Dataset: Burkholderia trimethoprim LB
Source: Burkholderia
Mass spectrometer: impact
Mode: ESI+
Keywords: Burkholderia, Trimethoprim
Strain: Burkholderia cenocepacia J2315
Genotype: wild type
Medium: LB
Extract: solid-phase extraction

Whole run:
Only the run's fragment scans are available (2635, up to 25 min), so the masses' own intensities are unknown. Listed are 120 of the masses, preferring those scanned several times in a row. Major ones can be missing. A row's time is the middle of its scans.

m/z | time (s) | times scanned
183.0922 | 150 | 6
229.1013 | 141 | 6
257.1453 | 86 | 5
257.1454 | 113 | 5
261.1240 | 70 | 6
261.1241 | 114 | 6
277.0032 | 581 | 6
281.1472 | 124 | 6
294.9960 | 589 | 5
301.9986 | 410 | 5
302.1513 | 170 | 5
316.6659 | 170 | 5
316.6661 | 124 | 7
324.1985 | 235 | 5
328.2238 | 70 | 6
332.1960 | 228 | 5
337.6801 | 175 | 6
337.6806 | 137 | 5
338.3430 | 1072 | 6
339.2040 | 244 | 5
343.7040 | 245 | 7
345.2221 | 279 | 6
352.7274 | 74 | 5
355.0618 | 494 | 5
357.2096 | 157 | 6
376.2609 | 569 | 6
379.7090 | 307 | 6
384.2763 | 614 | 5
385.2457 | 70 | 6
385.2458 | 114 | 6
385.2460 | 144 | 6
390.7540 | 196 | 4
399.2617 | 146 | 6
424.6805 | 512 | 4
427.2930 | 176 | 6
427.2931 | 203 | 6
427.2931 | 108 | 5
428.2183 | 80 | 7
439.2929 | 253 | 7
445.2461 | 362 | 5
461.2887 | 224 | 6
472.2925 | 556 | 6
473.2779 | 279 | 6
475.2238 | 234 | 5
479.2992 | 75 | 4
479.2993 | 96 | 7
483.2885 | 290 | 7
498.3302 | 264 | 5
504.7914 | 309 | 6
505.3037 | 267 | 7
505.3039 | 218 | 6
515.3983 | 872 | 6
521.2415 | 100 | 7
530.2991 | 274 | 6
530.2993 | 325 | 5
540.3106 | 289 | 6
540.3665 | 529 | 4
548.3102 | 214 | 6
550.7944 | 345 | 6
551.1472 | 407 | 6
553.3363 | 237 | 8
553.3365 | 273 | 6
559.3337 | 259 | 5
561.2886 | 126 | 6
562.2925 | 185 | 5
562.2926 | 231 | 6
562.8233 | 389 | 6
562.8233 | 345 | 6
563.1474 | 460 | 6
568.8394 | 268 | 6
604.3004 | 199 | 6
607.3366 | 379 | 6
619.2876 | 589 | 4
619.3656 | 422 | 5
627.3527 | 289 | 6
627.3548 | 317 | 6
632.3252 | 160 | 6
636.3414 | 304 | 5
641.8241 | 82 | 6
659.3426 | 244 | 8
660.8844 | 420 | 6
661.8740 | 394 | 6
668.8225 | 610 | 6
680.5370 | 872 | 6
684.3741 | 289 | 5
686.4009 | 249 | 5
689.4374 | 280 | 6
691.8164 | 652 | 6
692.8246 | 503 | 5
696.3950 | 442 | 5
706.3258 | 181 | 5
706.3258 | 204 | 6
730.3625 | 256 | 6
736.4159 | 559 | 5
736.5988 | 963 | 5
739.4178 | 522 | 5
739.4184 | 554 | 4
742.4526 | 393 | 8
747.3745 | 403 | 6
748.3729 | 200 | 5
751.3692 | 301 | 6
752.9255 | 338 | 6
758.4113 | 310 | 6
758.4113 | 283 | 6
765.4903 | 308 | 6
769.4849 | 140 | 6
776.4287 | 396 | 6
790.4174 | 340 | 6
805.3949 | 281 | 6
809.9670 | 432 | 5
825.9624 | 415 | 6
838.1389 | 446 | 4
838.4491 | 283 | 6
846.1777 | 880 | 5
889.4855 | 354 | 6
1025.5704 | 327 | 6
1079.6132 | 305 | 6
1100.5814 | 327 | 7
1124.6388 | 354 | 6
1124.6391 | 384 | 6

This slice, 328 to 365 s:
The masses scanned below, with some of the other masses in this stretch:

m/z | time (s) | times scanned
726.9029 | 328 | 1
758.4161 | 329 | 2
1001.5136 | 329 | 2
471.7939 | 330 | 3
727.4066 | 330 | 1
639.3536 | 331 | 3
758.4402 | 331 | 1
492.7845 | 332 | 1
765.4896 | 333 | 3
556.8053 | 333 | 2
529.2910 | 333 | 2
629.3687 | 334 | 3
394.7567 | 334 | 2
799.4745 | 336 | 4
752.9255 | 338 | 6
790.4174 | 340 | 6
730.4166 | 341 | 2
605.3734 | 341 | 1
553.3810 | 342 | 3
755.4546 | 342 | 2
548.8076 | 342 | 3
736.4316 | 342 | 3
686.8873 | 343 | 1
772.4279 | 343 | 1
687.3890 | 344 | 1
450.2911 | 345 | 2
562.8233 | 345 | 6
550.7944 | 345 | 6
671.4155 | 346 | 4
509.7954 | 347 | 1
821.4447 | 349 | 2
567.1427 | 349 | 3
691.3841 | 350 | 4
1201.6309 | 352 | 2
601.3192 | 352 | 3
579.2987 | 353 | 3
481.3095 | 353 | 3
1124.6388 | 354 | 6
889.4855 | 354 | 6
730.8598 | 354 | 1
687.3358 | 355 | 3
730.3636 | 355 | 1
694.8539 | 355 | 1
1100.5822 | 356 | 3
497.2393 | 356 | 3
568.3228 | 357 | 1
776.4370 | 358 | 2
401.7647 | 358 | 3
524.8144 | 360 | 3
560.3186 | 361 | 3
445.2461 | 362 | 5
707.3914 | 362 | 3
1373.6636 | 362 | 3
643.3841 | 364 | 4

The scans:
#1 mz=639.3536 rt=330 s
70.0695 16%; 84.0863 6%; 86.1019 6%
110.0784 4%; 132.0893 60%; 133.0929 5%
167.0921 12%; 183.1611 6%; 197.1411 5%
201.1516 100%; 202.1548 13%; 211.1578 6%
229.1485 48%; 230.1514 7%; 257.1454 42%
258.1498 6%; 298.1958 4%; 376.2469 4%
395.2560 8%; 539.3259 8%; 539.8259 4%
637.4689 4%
Ion formula probably C33H47N6O7+. This scan alone may not settle the call. Estimated probability 0.70.
Peak formulas, by exact mass:
- 167.0921 = C6H15O5+
- 183.1611 = C9H19N4+
- 197.1411 = C9H17N4O+
- 201.1516 = C14H19N+•
- 257.1454 = C7H21N4O6+

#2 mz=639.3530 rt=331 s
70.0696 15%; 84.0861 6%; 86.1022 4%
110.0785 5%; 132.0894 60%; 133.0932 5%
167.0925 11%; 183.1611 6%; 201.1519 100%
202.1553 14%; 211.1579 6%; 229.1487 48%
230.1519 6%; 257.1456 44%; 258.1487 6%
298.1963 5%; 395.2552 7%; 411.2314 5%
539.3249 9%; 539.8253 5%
Ion formula probably C33H47N6O7+. This scan alone may not settle the call. Estimated probability 0.71.
Peak formulas, by exact mass:
- 183.1611 = C9H19N4+
- 201.1519 = C14H19N+•
- 257.1456 = C7H21N4O6+
- 395.2552 = C21H35N2O5+
- 539.3249 = C30H43N4O5+

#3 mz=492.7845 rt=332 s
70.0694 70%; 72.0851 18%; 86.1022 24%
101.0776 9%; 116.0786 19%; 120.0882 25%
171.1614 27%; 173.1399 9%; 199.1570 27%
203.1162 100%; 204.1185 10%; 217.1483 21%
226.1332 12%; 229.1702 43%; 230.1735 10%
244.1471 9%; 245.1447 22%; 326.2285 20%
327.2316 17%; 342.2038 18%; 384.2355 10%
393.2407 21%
Low-mass fragments fit 173.1399 C7H17N4O+, 171.1614 C8H19N4+. Formula: undetermined. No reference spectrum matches.

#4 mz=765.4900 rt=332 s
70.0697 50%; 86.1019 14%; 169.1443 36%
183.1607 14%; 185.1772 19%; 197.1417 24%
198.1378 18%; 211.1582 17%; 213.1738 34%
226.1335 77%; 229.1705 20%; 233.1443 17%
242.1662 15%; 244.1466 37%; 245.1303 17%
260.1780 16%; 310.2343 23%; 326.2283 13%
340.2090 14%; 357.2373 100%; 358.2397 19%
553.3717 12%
Ion C37H65N8O9+, likely [M+H]+ of C37H64N8O9; structure open. This scan alone may not settle the call. Estimated probability 0.72.
Peak formulas, by exact mass:
- 183.1607 = C9H19N4+
- 185.1772 = C9H21N4+
- 242.1662 = C15H20N3+
- 244.1466 = C16H20O2+•
- 260.1780 = C17H24O2+•
- 310.2343 = C13H32N3O5+
- 340.2090 = C13H30N3O7+
- 357.2373 = C14H29N8O3+
- 553.3717 = C27H49N6O6+

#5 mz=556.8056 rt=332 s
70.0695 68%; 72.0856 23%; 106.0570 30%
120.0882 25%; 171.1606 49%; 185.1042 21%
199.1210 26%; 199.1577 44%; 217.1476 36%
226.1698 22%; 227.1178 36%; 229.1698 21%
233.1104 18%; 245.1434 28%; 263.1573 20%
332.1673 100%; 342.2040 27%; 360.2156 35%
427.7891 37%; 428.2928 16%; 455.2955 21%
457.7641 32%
Low-mass fragments fit 171.1606 C8H19N4+. Formula: undetermined. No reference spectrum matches.

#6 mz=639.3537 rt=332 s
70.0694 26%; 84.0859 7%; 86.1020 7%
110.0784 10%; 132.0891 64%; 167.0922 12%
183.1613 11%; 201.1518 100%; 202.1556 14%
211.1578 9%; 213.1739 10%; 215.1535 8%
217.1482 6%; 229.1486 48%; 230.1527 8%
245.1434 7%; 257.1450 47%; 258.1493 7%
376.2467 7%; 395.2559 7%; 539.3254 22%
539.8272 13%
Ion formula probably C33H47N6O7+. This scan alone may not settle the call. Estimated probability 0.65.
Peak formulas, by exact mass:
- 167.0922 = C6H15O5+
- 183.1613 = C9H19N4+
- 201.1518 = C14H19N+•
- 539.3254 = C30H43N4O5+

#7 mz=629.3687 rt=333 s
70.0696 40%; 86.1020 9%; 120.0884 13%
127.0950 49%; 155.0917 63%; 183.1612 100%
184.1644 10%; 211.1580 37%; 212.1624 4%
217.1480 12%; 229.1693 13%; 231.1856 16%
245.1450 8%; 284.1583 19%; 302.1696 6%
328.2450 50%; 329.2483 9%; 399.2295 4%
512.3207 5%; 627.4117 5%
Ion formula probably C32H49N6O7+. This scan alone may not settle the call.

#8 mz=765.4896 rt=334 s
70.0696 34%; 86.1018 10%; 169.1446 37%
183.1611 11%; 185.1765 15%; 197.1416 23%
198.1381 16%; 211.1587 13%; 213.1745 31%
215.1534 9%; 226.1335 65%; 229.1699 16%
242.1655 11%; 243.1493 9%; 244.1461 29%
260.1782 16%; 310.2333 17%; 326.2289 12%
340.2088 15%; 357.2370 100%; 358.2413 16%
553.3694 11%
Ion C37H65N8O9+, likely [M+H]+ of C37H64N8O9; structure open. This scan alone may not settle the call. Estimated probability 0.72.
Peak formulas, by exact mass:
- 169.1446 = C8H17N4+
- 183.1611 = C9H19N4+
- 185.1765 = C9H21N4+
- 242.1655 = C15H20N3+
- 243.1493 = C15H19N2O+
- 244.1461 = C14H18N3O+
- 260.1782 = C17H24O2+•
- 326.2289 = C13H32N3O6+
- 340.2088 = C13H30N3O7+
- 357.2370 = C14H29N8O3+
- 553.3694 = C22H49N8O8+

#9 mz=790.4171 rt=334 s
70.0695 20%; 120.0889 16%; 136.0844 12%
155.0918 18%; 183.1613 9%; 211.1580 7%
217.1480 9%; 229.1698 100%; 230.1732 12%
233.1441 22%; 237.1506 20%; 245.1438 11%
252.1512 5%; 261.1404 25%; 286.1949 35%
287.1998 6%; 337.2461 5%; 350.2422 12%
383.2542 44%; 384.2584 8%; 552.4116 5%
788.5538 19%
[M+H]+ of C41H55N7O9; a weak lead is CCC(C)C(NC(=O)C1CCCN1C(=O)CNC(=O)C1CCCN1C(=O)C(Cc1ccccc1)NC(=O)C1CCCN1C(=O)C(N)Cc1ccc(O)cc1)C(=O)O or something close to it. This scan alone may not settle the call. Estimated probability 0.64.
Peak formulas, by exact mass:
- 183.1613 = C9H19N4+
- 252.1512 = C16H18N3+
- 261.1404 = C18H17N2+
- 337.2461 = C14H33N4O5+

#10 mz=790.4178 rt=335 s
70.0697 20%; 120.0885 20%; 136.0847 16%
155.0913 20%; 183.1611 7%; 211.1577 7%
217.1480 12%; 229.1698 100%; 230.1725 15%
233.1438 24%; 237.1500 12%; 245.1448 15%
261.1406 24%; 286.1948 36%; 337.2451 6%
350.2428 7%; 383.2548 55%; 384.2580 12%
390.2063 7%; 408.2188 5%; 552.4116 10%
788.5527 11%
Ion formula probably C41H56N7O9+. This scan alone may not settle the call. Estimated probability 0.53.
Peak formulas, by exact mass:
- 183.1611 = C9H19N4+
- 237.1500 = C14H21O3+
- 337.2451 = C14H33N4O5+
- 383.2548 = C20H35N2O5+
Possible structures for C41H55N7O9 [M+H]+ (probability):
- CCC(C)C(NC(=O)C1CCCN1C(=O)CNC(=O)C1CCCN1C(=O)C(Cc1ccccc1)NC(=O)C1CCCN1C(=O)C(N)Cc1ccc(O)cc1)C(=O)O 0.32
- something else 0.68

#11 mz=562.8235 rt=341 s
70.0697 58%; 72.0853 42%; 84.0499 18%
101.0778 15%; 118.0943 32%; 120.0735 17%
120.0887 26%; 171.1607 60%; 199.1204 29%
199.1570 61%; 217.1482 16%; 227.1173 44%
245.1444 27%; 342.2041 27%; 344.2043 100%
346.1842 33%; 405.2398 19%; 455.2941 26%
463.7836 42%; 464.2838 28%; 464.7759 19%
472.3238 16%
Low-mass fragments fit 171.1607 C8H19N4+. Formula: undetermined. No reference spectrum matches.

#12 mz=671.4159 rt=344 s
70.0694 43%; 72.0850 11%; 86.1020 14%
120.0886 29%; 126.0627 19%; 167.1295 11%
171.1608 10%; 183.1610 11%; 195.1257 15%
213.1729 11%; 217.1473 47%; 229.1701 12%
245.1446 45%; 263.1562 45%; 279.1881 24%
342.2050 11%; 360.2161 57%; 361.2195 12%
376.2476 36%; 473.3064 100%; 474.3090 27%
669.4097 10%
[M+H]+ of C35H54N6O7; a weak lead is CC(C)CC(NC(=O)C(Cc1ccccc1)NC(=O)C1CCCN1C(=O)C1CCCN1C(=O)C(NC(=O)C(N)C(C)C)C(C)C)C(=O)O or something close to it. Estimated probability 0.50. Class: Polypeptides. This scan alone may not settle the call.
Peak formulas, by exact mass:
- 167.1295 = C8H15N4+
- 171.1608 = C8H19N4+
- 183.1610 = C9H19N4+
- 195.1257 = C11H17NO2+•
- 217.1473 = C14H19NO+•
Possible structures for C35H54N6O7 [M+H]+ (probability):
- CC(C)CC(NC(=O)C(Cc1ccccc1)NC(=O)C1CCCN1C(=O)C1CCCN1C(=O)C(NC(=O)C(N)C(C)C)C(C)C)C(=O)O 0.34
- something else 0.66

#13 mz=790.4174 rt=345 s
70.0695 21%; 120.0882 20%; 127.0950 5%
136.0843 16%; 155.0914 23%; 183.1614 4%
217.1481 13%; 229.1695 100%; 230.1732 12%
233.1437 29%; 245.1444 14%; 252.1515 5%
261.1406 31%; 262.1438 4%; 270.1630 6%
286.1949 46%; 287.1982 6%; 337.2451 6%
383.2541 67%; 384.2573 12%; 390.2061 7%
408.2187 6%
Ion formula probably C41H56N7O9+. This scan alone may not settle the call.

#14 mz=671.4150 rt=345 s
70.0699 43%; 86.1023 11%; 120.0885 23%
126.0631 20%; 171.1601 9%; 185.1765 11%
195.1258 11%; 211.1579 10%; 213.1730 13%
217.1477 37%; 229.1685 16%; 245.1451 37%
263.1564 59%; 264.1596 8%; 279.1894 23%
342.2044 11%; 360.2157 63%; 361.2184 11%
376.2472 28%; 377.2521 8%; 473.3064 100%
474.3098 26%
[M+H]+ of C35H54N6O7; a weak lead is CC(C)CC(NC(=O)C(Cc1ccccc1)NC(=O)C1CCCN1C(=O)C1CCCN1C(=O)C(NC(=O)C(N)C(C)C)C(C)C)C(=O)O or something close to it. This scan alone may not settle the call. Estimated probability 0.51.
Peak formulas, by exact mass:
- 171.1601 = C8H19N4+
- 185.1765 = C9H21N4+
- 195.1258 = C11H17NO2+•
- 217.1477 = C14H19NO+•
- 342.2044 = C16H28N3O5+
Possible structures for C35H54N6O7 [M+H]+ (probability):
- CC(C)CC(NC(=O)C(Cc1ccccc1)NC(=O)C1CCCN1C(=O)C1CCCN1C(=O)C(NC(=O)C(N)C(C)C)C(C)C)C(=O)O 0.34
- something else 0.66

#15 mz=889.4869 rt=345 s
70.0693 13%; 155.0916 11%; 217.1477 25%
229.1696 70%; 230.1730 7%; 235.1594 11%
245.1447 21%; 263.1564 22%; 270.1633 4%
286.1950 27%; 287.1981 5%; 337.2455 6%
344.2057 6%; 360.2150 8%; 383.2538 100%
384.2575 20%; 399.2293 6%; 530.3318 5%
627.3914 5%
The ion is C46H65N8O10+. This scan alone may not settle the call.

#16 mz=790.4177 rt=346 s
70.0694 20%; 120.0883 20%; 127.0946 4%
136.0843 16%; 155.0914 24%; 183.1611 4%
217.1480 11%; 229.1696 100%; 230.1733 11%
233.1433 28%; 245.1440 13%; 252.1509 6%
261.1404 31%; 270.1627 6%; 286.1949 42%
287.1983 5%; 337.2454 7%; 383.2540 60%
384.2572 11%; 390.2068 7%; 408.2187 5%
Ion formula probably C41H56N7O9+. This scan alone may not settle the call.

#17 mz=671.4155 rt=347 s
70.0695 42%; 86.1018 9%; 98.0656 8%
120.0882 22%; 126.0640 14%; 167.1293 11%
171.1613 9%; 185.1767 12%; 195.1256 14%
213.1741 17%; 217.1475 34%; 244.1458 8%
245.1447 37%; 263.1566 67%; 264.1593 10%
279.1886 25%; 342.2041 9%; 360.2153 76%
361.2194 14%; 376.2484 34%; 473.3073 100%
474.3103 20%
[M+H]+ of C35H54N6O7; a weak lead is CC(C)CC(NC(=O)C(Cc1ccccc1)NC(=O)C1CCCN1C(=O)C1CCCN1C(=O)C(NC(=O)C(N)C(C)C)C(C)C)C(=O)O or something close to it. This scan alone may not settle the call. Estimated probability 0.50.
Peak formulas, by exact mass:
- 167.1293 = C8H15N4+
- 171.1613 = C8H19N4+
- 185.1767 = C9H21N4+
- 195.1256 = C9H15N4O+
- 217.1475 = C14H19NO+•
- 244.1458 = C14H18N3O+
- 342.2041 = C16H28N3O5+
Possible structures for C35H54N6O7 [M+H]+ (probability):
- CC(C)CC(NC(=O)C(Cc1ccccc1)NC(=O)C1CCCN1C(=O)C1CCCN1C(=O)C(NC(=O)C(N)C(C)C)C(C)C)C(=O)O 0.34
- something else 0.66

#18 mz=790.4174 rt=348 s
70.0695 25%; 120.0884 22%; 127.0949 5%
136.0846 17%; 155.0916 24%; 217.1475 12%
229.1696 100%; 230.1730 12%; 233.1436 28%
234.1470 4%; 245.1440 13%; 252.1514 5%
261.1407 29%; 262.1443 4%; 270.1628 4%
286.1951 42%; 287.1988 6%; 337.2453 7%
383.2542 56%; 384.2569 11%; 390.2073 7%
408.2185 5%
Ion formula probably C41H56N7O9+. This scan alone may not settle the call.

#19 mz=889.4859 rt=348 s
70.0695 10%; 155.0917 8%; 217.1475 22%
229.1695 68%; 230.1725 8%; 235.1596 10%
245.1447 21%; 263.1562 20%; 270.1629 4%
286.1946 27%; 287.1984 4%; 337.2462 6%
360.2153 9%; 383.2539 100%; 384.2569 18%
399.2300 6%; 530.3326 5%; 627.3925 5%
Ion C46H65N8O10+, likely [M+H]+ of C46H64N8O10; structure open. This scan alone may not settle the call. Estimated probability 0.86.
Peak formulas, by exact mass:
- 217.1475 = C14H19NO+•
- 286.1946 = C19H26O2+•
Possible structures for C46H64N8O10 [M+H]+ (probability):
- CCC(C)C(NC(=O)C1CCCN1C(=O)CNC(=O)C1CCCN1C(=O)C(Cc1ccccc1)NC(=O)C1CCCN1C(=O)C(Cc1ccc(O)cc1)NC(=O)C(N)C(C)C)C(=O)O 0.31
- something else 0.69

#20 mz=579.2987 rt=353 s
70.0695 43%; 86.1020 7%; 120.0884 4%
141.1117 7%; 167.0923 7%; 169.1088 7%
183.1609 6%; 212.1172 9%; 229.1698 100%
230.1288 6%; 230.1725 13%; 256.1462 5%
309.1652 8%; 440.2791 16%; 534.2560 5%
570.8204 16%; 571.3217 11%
Low-mass fragments fit 169.1088 C7H13N4O+, 167.0923 C6H15O5+. Formula: undetermined. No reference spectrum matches.

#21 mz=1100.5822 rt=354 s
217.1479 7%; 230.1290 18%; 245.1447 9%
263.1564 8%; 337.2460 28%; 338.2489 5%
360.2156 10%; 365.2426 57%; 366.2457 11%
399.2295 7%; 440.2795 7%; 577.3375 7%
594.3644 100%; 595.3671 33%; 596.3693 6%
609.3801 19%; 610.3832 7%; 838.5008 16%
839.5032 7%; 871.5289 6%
The ion is C55H78N11O13+. This scan alone may not settle the call.

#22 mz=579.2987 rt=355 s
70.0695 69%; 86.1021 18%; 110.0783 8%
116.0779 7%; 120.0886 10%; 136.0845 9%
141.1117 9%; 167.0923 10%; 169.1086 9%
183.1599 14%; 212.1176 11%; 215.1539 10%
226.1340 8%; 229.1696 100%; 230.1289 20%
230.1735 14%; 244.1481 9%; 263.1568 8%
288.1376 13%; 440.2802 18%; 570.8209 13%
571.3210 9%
Low-mass fragments fit 169.1086 C7H13N4O+, 167.0923 C6H15O5+. Formula: undetermined. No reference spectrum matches.

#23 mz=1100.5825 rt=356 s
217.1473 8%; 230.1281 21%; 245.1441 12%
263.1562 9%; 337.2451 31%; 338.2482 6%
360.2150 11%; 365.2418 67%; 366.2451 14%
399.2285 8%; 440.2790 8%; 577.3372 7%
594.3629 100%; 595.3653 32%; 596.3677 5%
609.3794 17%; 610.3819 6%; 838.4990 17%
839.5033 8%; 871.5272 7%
The ion is C55H78N11O13+. This scan alone may not settle the call. Estimated probability 0.95.
Peak formulas, by exact mass:
- 230.1281 = C11H14N6+•
- 263.1562 = C18H19N2+
- 337.2451 = C14H33N4O5+
- 399.2285 = C23H31N2O4+
- 440.2790 = C23H34N7O2+

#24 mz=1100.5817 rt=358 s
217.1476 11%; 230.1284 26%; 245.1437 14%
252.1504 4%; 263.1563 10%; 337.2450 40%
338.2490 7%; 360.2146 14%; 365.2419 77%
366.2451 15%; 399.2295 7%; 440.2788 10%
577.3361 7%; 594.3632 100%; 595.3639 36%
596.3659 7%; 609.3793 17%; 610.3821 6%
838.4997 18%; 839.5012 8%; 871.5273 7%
The ion is C55H78N11O13+. This scan alone may not settle the call. Estimated probability 0.96.
Peak formulas, by exact mass:
- 217.1476 = C14H19NO+•
- 230.1284 = C11H14N6+•
- 252.1504 = C16H18N3+
- 337.2450 = C14H33N4O5+
- 440.2788 = C23H34N7O2+

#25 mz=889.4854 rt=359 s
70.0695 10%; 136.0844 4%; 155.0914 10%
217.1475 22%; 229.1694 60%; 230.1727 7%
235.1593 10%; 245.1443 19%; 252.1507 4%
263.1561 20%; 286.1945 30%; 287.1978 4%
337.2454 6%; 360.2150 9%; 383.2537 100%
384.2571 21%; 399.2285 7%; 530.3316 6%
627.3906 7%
[M+H]+ of C46H64N8O10; a weak lead is CCC(C)C(NC(=O)C1CCCN1C(=O)CNC(=O)C1CCCN1C(=O)C(Cc1ccccc1)NC(=O)C1CCCN1C(=O)C(Cc1ccc(O)cc1)NC(=O)C(N)C(C)C)C(=O)O or something close to it. This scan alone may not settle the call. Estimated probability 0.50.
Peak formulas, by exact mass:
- 217.1475 = C14H19NO+•
- 252.1507 = C16H18N3+
- 263.1561 = C18H19N2+
- 286.1945 = C19H26O2+•
- 337.2454 = C14H33N4O5+
- 399.2285 = C23H31N2O4+
- 530.3316 = C23H44N7O7+
Possible structures for C46H64N8O10 [M+H]+ (probability):
- CCC(C)C(NC(=O)C1CCCN1C(=O)CNC(=O)C1CCCN1C(=O)C(Cc1ccccc1)NC(=O)C1CCCN1C(=O)C(Cc1ccc(O)cc1)NC(=O)C(N)C(C)C)C(=O)O 0.34
- something else 0.66

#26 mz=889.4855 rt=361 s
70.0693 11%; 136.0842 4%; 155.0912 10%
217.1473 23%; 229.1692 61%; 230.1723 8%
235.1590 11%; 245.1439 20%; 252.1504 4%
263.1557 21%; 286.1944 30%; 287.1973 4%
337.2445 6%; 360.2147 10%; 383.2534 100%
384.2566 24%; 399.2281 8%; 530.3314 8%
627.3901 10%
[M+H]+ of C46H64N8O10; a weak lead is CCC(C)C(NC(=O)C1CCCN1C(=O)CNC(=O)C1CCCN1C(=O)C(Cc1ccccc1)NC(=O)C1CCCN1C(=O)C(Cc1ccc(O)cc1)NC(=O)C(N)C(C)C)C(=O)O or something close to it. This scan alone may not settle the call. Estimated probability 0.50.
Peak formulas, by exact mass:
- 217.1473 = C14H19NO+•
- 252.1504 = C16H18N3+
- 263.1557 = C18H19N2+
- 286.1944 = C19H26O2+•
- 383.2534 = C16H31N8O3+
Possible structures for C46H64N8O10 [M+H]+ (probability):
- CCC(C)C(NC(=O)C1CCCN1C(=O)CNC(=O)C1CCCN1C(=O)C(Cc1ccccc1)NC(=O)C1CCCN1C(=O)C(Cc1ccc(O)cc1)NC(=O)C(N)C(C)C)C(=O)O 0.34
- something else 0.66

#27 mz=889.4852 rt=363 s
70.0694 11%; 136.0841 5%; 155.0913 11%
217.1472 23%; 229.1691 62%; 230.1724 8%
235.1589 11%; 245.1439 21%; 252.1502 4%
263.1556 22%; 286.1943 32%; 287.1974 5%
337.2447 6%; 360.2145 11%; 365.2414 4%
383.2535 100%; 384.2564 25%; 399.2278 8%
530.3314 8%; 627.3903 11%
[M+H]+ of C46H64N8O10; a weak lead is CCC(C)C(NC(=O)C1CCCN1C(=O)CNC(=O)C1CCCN1C(=O)C(Cc1ccccc1)NC(=O)C1CCCN1C(=O)C(Cc1ccc(O)cc1)NC(=O)C(N)C(C)C)C(=O)O or something close to it. This scan alone may not settle the call. Estimated probability 0.50.
Peak formulas, by exact mass:
- 217.1472 = C14H19NO+•
- 252.1502 = C16H18N3+
- 263.1556 = C18H19N2+
- 286.1943 = C19H26O2+•
- 337.2447 = C14H33N4O5+
- 383.2535 = C16H31N8O3+
Possible structures for C46H64N8O10 [M+H]+ (probability):
- CCC(C)C(NC(=O)C1CCCN1C(=O)CNC(=O)C1CCCN1C(=O)C(Cc1ccccc1)NC(=O)C1CCCN1C(=O)C(Cc1ccc(O)cc1)NC(=O)C(N)C(C)C)C(=O)O 0.34
- something else 0.66

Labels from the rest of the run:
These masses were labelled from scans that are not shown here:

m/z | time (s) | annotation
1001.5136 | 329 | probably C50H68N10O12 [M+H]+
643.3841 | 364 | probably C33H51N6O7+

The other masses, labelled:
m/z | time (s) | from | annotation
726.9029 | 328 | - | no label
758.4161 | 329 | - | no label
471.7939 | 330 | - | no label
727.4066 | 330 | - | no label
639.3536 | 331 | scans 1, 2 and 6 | tentatively C33H47N6O7+
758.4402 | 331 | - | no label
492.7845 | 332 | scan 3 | no label
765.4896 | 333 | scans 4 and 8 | probably C37H64N8O9 [M+H]+
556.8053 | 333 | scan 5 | no label
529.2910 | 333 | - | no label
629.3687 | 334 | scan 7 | tentatively C32H49N6O7+
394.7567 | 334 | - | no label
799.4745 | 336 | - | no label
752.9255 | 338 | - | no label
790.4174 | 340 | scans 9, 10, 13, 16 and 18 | tentatively CCC(C)C(NC(=O)C1CCCN1C(=O)CNC(=O)C1CCCN1C(=O)C(Cc1ccccc1)NC(=O)C1CCCN1C(=O)C(N)Cc1ccc(O)cc1)C(=O)O or an isomer, C41H55N7O9 [M+H]+
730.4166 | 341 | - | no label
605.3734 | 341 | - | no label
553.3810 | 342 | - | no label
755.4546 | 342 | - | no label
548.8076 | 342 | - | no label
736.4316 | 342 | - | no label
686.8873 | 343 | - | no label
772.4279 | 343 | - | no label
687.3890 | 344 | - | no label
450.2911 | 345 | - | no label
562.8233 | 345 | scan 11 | no label
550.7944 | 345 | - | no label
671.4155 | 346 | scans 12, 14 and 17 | tentatively CC(C)CC(NC(=O)C(Cc1ccccc1)NC(=O)C1CCCN1C(=O)C1CCCN1C(=O)C(NC(=O)C(N)C(C)C)C(C)C)C(=O)O or an isomer, C35H54N6O7 [M+H]+
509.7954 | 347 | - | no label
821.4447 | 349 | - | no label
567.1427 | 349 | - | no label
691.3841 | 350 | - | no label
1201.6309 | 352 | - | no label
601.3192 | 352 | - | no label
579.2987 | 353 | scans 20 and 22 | no label
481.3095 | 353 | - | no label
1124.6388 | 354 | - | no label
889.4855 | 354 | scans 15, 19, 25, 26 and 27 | tentatively CCC(C)C(NC(=O)C1CCCN1C(=O)CNC(=O)C1CCCN1C(=O)C(Cc1ccccc1)NC(=O)C1CCCN1C(=O)C(Cc1ccc(O)cc1)NC(=O)C(N)C(C)C)C(=O)O or an isomer, C46H64N8O10 [M+H]+
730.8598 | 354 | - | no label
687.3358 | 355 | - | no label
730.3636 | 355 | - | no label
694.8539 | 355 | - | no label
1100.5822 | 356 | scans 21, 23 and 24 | probably C55H78N11O13+
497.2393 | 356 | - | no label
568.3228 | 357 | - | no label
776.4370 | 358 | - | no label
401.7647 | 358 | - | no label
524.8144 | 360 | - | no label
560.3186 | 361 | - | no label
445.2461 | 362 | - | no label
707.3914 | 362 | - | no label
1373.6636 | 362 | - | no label